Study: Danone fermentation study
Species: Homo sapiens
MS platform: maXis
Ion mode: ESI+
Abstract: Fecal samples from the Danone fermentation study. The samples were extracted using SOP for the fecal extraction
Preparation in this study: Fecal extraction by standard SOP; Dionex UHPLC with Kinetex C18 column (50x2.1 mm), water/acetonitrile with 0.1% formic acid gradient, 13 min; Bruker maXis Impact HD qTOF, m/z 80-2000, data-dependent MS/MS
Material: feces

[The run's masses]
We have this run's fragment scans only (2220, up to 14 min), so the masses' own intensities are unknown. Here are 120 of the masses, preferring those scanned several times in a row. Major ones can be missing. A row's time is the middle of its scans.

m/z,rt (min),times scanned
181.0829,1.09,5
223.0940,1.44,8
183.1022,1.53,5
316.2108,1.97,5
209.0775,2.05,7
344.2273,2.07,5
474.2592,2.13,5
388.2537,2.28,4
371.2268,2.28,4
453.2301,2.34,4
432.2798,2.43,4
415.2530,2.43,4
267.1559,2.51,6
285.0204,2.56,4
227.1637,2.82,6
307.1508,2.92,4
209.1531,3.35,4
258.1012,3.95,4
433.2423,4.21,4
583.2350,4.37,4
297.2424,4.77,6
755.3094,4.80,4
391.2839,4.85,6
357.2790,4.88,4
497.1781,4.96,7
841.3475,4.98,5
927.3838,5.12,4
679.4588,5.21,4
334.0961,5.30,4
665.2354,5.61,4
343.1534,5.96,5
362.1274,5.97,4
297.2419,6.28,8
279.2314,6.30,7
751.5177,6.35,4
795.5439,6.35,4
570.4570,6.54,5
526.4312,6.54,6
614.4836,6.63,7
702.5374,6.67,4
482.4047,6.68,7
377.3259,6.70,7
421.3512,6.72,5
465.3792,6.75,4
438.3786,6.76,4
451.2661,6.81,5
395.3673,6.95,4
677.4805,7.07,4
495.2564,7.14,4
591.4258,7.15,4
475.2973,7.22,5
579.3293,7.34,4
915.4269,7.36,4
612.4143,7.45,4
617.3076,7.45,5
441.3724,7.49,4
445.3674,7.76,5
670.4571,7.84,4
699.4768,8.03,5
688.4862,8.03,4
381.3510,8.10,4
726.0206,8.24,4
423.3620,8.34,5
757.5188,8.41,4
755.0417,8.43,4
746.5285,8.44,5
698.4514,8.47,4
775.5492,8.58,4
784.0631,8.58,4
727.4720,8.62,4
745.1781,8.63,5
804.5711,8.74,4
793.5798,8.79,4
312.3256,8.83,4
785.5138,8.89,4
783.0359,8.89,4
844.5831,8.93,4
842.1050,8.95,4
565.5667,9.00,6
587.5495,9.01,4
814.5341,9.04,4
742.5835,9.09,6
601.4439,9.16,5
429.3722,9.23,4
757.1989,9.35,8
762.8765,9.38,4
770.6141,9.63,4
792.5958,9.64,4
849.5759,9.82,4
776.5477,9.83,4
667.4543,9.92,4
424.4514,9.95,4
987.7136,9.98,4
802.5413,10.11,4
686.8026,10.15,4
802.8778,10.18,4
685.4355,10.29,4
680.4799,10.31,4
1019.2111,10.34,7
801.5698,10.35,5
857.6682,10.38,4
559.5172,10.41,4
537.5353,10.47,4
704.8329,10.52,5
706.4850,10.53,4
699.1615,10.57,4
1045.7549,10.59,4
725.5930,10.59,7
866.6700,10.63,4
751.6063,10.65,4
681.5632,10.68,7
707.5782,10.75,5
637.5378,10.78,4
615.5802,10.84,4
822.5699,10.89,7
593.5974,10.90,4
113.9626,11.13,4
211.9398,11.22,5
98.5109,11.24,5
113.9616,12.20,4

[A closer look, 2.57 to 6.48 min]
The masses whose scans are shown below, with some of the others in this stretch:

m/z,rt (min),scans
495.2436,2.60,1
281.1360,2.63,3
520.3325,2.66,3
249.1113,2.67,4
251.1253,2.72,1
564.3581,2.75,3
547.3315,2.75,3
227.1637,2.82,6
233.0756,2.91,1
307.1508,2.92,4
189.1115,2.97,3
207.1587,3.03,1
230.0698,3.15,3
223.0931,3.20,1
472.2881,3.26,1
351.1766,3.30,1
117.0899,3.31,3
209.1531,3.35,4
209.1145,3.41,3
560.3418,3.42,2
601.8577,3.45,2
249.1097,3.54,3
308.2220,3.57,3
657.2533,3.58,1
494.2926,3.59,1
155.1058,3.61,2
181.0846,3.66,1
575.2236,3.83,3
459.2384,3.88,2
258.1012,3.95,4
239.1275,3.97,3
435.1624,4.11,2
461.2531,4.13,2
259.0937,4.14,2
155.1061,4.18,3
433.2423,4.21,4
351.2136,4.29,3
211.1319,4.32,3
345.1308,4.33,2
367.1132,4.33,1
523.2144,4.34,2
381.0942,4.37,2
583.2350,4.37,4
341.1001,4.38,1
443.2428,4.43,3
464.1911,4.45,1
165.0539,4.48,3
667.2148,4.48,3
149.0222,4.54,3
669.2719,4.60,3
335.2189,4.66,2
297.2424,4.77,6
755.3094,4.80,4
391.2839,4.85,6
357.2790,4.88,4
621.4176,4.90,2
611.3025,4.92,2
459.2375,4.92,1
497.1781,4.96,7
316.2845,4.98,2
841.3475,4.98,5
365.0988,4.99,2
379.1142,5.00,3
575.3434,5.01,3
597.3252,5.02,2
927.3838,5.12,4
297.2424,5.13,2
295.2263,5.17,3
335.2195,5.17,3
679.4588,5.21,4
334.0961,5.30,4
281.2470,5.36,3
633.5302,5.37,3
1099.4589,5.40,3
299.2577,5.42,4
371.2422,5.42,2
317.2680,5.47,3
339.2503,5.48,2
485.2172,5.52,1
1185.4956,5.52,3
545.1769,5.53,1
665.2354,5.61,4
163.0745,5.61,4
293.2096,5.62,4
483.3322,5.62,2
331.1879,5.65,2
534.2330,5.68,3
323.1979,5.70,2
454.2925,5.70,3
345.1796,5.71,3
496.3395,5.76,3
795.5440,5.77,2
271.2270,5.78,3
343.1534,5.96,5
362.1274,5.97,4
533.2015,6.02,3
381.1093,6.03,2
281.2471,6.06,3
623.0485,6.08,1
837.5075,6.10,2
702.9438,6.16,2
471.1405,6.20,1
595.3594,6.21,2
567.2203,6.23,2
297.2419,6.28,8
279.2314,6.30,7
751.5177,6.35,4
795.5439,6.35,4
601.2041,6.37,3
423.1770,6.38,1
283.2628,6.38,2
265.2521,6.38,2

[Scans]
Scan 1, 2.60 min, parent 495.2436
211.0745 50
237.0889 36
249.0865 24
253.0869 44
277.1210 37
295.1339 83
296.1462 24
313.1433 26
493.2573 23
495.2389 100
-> Tentative composition C20H40NaO12+. A better scan would help confirm this.

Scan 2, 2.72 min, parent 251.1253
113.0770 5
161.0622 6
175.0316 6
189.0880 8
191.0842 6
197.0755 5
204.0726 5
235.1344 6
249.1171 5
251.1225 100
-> Tentative composition C12H20NaO4+.

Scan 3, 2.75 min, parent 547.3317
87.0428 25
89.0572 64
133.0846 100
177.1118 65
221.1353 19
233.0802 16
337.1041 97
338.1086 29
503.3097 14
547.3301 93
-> Peaks explained: 177.1118 C8H17O4+, 133.0846 C6H13O3+. [M+H]+ of C24H50O13; best candidate, uncertain: dodecaethylene glycol, OCCOCCOCCOCCOCCOCCOCCOCCOCCOCCOCCOCCO.

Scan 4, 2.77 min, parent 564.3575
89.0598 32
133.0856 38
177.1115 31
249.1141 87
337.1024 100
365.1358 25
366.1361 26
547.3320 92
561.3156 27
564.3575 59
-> Elutes with scan 3, and the two masses fit one molecule, C24H50O13, as [M+H]+ there and [M+NH4]+ here. That would make the ion C24H54NO13+.

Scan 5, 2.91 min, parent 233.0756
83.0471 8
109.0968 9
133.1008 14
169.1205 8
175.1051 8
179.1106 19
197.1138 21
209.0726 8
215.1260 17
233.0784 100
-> Low-mass fragments fit 133.1008 C10H13+.

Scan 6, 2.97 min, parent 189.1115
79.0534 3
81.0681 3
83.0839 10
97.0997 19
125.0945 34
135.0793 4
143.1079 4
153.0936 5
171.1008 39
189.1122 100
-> Neutral losses: H2O (water) to 171.1008. Putatively Azelaic acid (C9H16O4, [M+H]+): OC(=O)CCCCCCCC(=O)O Lipid shorthand: FA 9:1;O2.

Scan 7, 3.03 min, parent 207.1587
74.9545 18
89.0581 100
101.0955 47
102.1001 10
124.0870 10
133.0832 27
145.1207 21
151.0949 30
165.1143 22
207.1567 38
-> Mass differences fit C4H8 to 151.0949. Fragment formulas: 151.0949 C6H15O4+, 145.1207 C8H17O2+, 101.0955 C6H13O+. Composition C10H23O4+; not identified further.

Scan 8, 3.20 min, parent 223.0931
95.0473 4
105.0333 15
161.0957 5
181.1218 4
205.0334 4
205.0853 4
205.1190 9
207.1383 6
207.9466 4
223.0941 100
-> Tentative composition C10H16NaO4+. A better scan would help confirm this.

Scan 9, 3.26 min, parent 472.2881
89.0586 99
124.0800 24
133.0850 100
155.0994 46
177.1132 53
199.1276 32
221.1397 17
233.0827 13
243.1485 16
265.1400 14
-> Composition C24H42NO8+; not identified further. A better scan would help confirm this. Estimated probability 0.91.

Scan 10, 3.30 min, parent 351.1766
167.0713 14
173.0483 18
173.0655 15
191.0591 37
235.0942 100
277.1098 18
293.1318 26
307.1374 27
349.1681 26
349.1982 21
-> Tentative composition C17H28NaO6+. A better scan would help confirm this.

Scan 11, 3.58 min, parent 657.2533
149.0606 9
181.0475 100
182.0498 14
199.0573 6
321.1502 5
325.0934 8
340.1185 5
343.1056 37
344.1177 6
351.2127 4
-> Tentative composition C34H41O13+. A better scan would help confirm this. Estimated probability 0.81.

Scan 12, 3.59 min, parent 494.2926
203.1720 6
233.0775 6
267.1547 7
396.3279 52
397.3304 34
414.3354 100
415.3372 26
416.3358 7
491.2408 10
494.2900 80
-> Mass differences fit SO3 to 414.3354. Tentative composition C27H44NO5S+. Estimated probability 0.71.

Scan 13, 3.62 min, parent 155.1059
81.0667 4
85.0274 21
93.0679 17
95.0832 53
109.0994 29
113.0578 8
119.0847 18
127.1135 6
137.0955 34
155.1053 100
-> Mass differences fit H2O to 137.0955, 2 H2O to 119.0847, CH2O2 to 109.0994, C2H4O2 to 95.0832. Composition C9H15O2+; not identified further. A better scan would help confirm this.

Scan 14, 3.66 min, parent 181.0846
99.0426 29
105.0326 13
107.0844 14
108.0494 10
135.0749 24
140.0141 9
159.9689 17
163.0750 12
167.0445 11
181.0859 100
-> Mass differences fit C2H2O3 to 107.0844. Composition C10H13O3+; not identified further. A better scan would help confirm this.

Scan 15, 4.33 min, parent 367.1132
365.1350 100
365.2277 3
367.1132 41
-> Tentative composition C19H20NaO6+. A better scan would help confirm this. Some main peaks are unassigned, so the spectrum may be mixed.

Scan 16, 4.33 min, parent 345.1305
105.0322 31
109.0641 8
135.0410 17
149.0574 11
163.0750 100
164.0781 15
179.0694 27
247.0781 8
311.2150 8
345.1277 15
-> Fragment formulas: 179.0694 C10H11O3+, 163.0750 C10H11O2+, 149.0574 C7H10NaO2+, 135.0410 C6H8NaO2+, 109.0641 C7H9O+, 105.0322 C7H5O+. Tentative composition C17H22NaO6+. Estimated probability 0.59.

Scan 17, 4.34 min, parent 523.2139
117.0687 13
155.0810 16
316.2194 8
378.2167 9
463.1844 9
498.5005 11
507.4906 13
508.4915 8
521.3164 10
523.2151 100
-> Tentative composition C24H36NaO11+. A better scan would help confirm this.

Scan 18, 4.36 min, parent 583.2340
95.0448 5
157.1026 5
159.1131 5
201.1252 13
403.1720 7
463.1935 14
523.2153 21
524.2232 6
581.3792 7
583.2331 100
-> Composition C26H40NaO13+; not identified further. A better scan would help confirm this.

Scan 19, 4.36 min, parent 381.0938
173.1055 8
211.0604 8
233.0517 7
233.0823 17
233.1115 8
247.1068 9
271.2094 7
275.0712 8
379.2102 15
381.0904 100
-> Tentative composition C19H18NaO7+. A better scan would help confirm this.

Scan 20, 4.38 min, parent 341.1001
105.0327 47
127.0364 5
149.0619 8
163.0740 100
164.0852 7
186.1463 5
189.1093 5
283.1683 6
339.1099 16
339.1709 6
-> Tentative composition C19H17O6+. A better scan would help confirm this. Estimated probability 0.81.

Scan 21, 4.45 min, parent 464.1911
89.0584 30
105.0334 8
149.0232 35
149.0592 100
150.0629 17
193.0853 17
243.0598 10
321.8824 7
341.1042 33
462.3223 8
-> Likely formula C23H26O9 ([M+NH4]+, ion C23H30NO9+). A better scan would help confirm this. Estimated probability 0.89.

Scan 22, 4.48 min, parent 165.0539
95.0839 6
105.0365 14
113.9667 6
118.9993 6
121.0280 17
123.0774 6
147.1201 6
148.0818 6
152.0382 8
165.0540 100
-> Composition C9H9O3+; not identified further. A better scan would help confirm this.

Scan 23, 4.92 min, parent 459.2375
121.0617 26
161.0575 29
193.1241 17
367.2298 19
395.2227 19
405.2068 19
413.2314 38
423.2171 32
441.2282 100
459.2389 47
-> Mass differences fit CH2O2 to 413.2314.

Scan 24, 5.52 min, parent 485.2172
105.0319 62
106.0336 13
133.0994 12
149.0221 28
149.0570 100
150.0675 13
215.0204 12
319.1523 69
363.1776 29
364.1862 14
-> Tentative composition C27H33O8+. A better scan would help confirm this. Estimated probability 0.86.
Candidates for C27H32O8 [M+H]+, with the chance of each:
bis(2-benzoyloxyethyl) 2-propylhexanedioate, CCCC(CCCC(=O)OCCOC(=O)c1ccccc1)C(=O)OCCOC(=O)c1ccccc1: 0.17
bis(2-ethoxybenzoyl) nonanedioate, CCOc1ccccc1C(=O)OC(=O)CCCCCCCC(=O)OC(=O)c1ccccc1OCC: 0.03
none of these: 0.80

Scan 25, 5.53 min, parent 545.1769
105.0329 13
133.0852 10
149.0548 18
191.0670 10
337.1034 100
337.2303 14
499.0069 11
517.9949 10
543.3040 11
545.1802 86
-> No confident match or formula.

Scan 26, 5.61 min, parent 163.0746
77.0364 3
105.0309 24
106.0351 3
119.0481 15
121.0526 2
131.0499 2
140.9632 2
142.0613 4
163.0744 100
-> Composition C10H11O2+; not identified further. A better scan would help confirm this.

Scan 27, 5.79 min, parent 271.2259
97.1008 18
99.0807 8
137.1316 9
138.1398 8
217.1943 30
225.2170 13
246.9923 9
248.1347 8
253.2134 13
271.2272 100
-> Mass differences fit H2O to 253.2134. Low-mass fragments fit 137.1316 C10H17+, 99.0807 C6H11O+, 97.1008 C7H13+.

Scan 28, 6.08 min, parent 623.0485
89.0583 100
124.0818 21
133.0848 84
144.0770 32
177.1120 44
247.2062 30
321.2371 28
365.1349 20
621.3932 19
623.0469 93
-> Low-mass fragments fit 89.0583 C4H9O2+.

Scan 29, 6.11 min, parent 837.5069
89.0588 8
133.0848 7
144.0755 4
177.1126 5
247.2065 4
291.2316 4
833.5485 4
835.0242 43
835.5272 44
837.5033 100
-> Low-mass fragments fit 144.0755 C5H10N3O2+, 89.0588 C4H9O2+.

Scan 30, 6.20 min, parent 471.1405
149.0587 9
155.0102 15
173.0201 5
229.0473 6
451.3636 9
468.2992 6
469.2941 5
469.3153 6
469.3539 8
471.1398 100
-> Unknown.

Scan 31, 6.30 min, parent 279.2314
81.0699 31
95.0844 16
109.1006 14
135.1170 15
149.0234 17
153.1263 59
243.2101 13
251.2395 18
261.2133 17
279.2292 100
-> Mass differences fit 2 H2O to 243.2101. Fragment formulas: 153.1263 C10H17O+, 95.0844 C7H11+, 81.0699 C6H9+. Composition C18H31O2+; not identified further. Estimated probability 1.00. Likely class: Fatty Acyls.

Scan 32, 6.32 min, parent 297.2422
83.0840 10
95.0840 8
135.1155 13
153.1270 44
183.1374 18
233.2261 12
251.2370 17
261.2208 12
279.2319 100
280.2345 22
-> Mass differences fit 2 H2O to 261.2208, CH2O2 + H2O to 233.2261. Assigned ions: 183.1374 C11H19O2+, 153.1270 C10H17O+. Likely formula C18H32O3 ([M+H]+, ion C18H33O3+).

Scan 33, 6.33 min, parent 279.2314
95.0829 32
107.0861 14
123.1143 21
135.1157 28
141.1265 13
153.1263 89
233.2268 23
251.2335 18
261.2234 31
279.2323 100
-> Appears at about the same time as scan 32, and the two masses fit one molecule, C18H32O3, as [M+H]+ there and [M+H-H2O]+ here. Without that clue: Low-mass fragments fit 135.1157 C10H15+.

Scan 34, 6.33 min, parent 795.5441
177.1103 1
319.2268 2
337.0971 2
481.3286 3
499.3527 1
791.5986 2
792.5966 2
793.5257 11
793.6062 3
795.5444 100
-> Tentative composition C39H80NaO14+. Another ion of the same compound would help confirm this.

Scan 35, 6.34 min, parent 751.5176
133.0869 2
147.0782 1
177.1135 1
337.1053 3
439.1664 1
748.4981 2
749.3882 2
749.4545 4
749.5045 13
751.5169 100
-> Tentative composition C37H76NaO13+. Another ion of the same compound would help confirm this.

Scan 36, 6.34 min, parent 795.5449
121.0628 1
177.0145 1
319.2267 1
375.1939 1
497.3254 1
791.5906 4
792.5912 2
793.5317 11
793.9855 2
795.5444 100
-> Tentative composition C39H80NaO14+. Another ion of the same compound would help confirm this.

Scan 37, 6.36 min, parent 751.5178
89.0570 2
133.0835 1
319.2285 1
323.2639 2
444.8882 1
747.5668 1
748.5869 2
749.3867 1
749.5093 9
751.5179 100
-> Composition C37H76NaO13+; not identified further. Another ion of the same compound would help confirm this.

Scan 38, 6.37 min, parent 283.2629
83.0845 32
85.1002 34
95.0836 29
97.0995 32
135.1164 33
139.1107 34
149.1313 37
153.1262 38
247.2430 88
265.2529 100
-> Assigned product ions: 153.1262 C10H17O+, 149.1313 C11H17+, 139.1107 C9H15O+, 135.1164 C10H15+, 85.1002 C6H13+, 83.0845 C6H11+. Composition C18H35O2+; not identified further. Estimated probability 1.00. Likely class: Fatty Acyls.

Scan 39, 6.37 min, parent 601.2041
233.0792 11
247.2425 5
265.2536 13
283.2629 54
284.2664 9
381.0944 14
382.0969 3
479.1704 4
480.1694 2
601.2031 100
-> Tentative composition C32H34NaO10+. A better scan would help confirm this.

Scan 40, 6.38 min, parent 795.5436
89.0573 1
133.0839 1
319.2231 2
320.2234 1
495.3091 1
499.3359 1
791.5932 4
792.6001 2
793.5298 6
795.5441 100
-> Composition C39H80NaO14+; not identified further. Another ion of the same compound would help confirm this.

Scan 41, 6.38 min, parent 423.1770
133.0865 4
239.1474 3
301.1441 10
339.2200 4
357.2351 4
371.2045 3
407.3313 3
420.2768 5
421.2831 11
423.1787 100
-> Unassigned.

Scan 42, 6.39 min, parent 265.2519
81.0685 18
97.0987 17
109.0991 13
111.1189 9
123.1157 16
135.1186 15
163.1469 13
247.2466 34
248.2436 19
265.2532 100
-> Low-mass fragments fit 163.1469 C12H19+, 123.1157 C9H15+, 81.0685 C6H9+.

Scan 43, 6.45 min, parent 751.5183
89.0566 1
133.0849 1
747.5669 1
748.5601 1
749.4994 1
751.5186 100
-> Tentative composition C37H76NaO13+. Another ion of the same compound would help confirm this.

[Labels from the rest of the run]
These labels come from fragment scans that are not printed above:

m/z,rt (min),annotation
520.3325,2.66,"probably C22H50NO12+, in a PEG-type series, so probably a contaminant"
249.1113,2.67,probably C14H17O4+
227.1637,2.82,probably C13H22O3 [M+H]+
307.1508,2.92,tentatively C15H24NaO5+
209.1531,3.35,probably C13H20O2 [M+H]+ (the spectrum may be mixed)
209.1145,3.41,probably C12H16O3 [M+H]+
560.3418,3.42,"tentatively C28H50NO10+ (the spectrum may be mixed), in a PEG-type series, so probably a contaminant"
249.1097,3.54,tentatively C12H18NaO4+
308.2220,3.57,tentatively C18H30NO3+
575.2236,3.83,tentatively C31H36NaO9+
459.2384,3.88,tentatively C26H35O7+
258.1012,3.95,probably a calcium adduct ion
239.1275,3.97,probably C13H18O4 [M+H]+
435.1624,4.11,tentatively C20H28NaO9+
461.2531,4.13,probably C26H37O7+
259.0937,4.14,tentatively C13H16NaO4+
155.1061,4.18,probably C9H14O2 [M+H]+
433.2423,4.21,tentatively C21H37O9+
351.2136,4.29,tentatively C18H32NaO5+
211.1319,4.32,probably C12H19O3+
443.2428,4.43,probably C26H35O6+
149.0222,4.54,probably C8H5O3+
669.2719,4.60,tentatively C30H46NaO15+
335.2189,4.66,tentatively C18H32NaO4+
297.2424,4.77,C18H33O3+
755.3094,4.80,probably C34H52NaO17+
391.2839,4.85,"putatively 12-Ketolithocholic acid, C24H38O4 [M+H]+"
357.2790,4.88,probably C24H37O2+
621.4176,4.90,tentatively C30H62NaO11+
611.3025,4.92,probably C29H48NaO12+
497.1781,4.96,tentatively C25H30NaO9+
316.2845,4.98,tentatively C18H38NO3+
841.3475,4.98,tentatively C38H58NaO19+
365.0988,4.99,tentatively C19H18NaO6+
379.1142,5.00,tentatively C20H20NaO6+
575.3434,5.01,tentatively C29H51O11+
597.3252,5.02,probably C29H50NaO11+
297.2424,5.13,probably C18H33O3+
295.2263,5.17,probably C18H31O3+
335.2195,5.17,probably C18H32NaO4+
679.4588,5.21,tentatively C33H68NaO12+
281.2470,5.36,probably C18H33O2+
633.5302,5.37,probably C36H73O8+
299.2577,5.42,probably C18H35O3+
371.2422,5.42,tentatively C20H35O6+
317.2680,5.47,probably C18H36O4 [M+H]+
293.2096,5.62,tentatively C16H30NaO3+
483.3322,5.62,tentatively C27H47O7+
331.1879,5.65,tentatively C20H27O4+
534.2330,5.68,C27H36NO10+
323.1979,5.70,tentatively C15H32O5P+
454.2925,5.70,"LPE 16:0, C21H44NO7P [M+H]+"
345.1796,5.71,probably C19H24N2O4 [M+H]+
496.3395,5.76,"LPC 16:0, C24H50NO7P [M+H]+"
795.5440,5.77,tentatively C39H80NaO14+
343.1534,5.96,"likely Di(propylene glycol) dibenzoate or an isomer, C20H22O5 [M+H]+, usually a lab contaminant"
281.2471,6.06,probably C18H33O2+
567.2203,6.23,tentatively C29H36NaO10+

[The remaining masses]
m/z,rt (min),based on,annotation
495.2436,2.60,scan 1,tentatively C20H40NaO12+
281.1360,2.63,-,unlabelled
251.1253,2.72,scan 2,tentatively C12H20NaO4+
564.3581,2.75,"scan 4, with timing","probably [M+NH4]+ of the molecule that gives 547.3315 (tentatively dodecaethylene glycol), usually a lab contaminant"
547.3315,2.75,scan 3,"tentatively dodecaethylene glycol, C24H50O13 [M+H]+, usually a lab contaminant"
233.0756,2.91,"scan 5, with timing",probably [M+2Na-H]+ of the molecule that gives 189.1115 (putatively Azelaic acid)
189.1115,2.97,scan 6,"putatively Azelaic acid, C9H16O4 [M+H]+"
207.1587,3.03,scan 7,probably C10H23O4+
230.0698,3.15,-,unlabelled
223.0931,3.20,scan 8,tentatively C10H16NaO4+
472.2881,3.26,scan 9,"probably C24H42NO8+, in a PEG-type series, so probably a contaminant"
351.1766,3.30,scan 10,tentatively C17H28NaO6+
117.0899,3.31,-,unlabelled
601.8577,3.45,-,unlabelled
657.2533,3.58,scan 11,tentatively C34H41O13+
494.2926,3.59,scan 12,tentatively C27H44NO5S+
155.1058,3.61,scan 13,probably C9H15O2+
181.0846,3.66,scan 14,probably C10H13O3+
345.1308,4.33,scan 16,tentatively C17H22NaO6+
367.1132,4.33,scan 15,tentatively C19H20NaO6+ (the spectrum may be mixed)
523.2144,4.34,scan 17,tentatively C24H36NaO11+
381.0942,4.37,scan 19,tentatively C19H18NaO7+
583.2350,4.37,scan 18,probably C26H40NaO13+
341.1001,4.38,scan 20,tentatively C19H17O6+
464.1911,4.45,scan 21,probably C23H26O9 [M+NH4]+
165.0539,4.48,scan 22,probably C9H9O3+
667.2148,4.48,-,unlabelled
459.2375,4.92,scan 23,unlabelled
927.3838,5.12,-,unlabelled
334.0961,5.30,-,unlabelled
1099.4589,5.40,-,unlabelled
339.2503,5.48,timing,probably [M+Na]+ of the molecule that gives 317.2680 (C18H36O4)
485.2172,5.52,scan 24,tentatively C27H33O8+
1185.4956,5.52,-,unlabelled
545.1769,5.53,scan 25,unlabelled
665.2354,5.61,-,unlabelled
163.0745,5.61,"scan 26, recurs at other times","probably C10H11O2+ (perhaps background, or a peak's tail)"
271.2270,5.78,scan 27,unlabelled
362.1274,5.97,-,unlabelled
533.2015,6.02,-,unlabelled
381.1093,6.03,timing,"probably [M+K]+ of the molecule that gives 343.1534 (likely Di(propylene glycol) dibenzoate or an isomer), usually a lab contaminant"
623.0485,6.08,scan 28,unlabelled
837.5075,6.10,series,"probably a PEG-type polymer or detergent, in a series with steps of C2H4O"
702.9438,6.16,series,"probably a PEG-type polymer or detergent, in a series with steps of C2H4O"
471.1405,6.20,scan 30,unlabelled
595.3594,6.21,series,"probably a PEG-type polymer or detergent, in a series with steps of C2H4O"
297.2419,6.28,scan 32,probably C18H32O3 [M+H]+
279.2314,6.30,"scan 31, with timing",probably [M+H-H2O]+ of the molecule that gives 297.2419 (C18H32O3)
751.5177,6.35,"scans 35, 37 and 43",tentatively C37H76NaO13+
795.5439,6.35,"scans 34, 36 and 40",tentatively C39H80NaO14+
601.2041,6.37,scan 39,tentatively C32H34NaO10+
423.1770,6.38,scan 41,unlabelled
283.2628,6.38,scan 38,C18H35O2+
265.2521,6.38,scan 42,unlabelled

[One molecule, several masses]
- At 2.75 min, 2 masses probably come from one molecule, tentatively dodecaethylene glycol (C24H50O13), usually a lab contaminant: 547.3315 [M+H]+ and 564.3581 [M+NH4]+.
- At 2.97 min, 2 masses probably come from one molecule, putatively Azelaic acid (C9H16O4): 189.1115 [M+H]+ and 233.0756 [M+2Na-H]+.
- At 5.47 min, 2 masses probably come from one molecule, C18H36O4: 317.2680 [M+H]+ and 339.2503 [M+Na]+.
- At 5.96 min, 2 masses probably come from one molecule, likely Di(propylene glycol) dibenzoate or an isomer (C20H22O5), usually a lab contaminant: 343.1534 [M+H]+ and 381.1093 [M+K]+.
- At 6.28 min, 2 masses probably come from one molecule, C18H32O3: 297.2419 [M+H]+ and 279.2314 [M+H-H2O]+.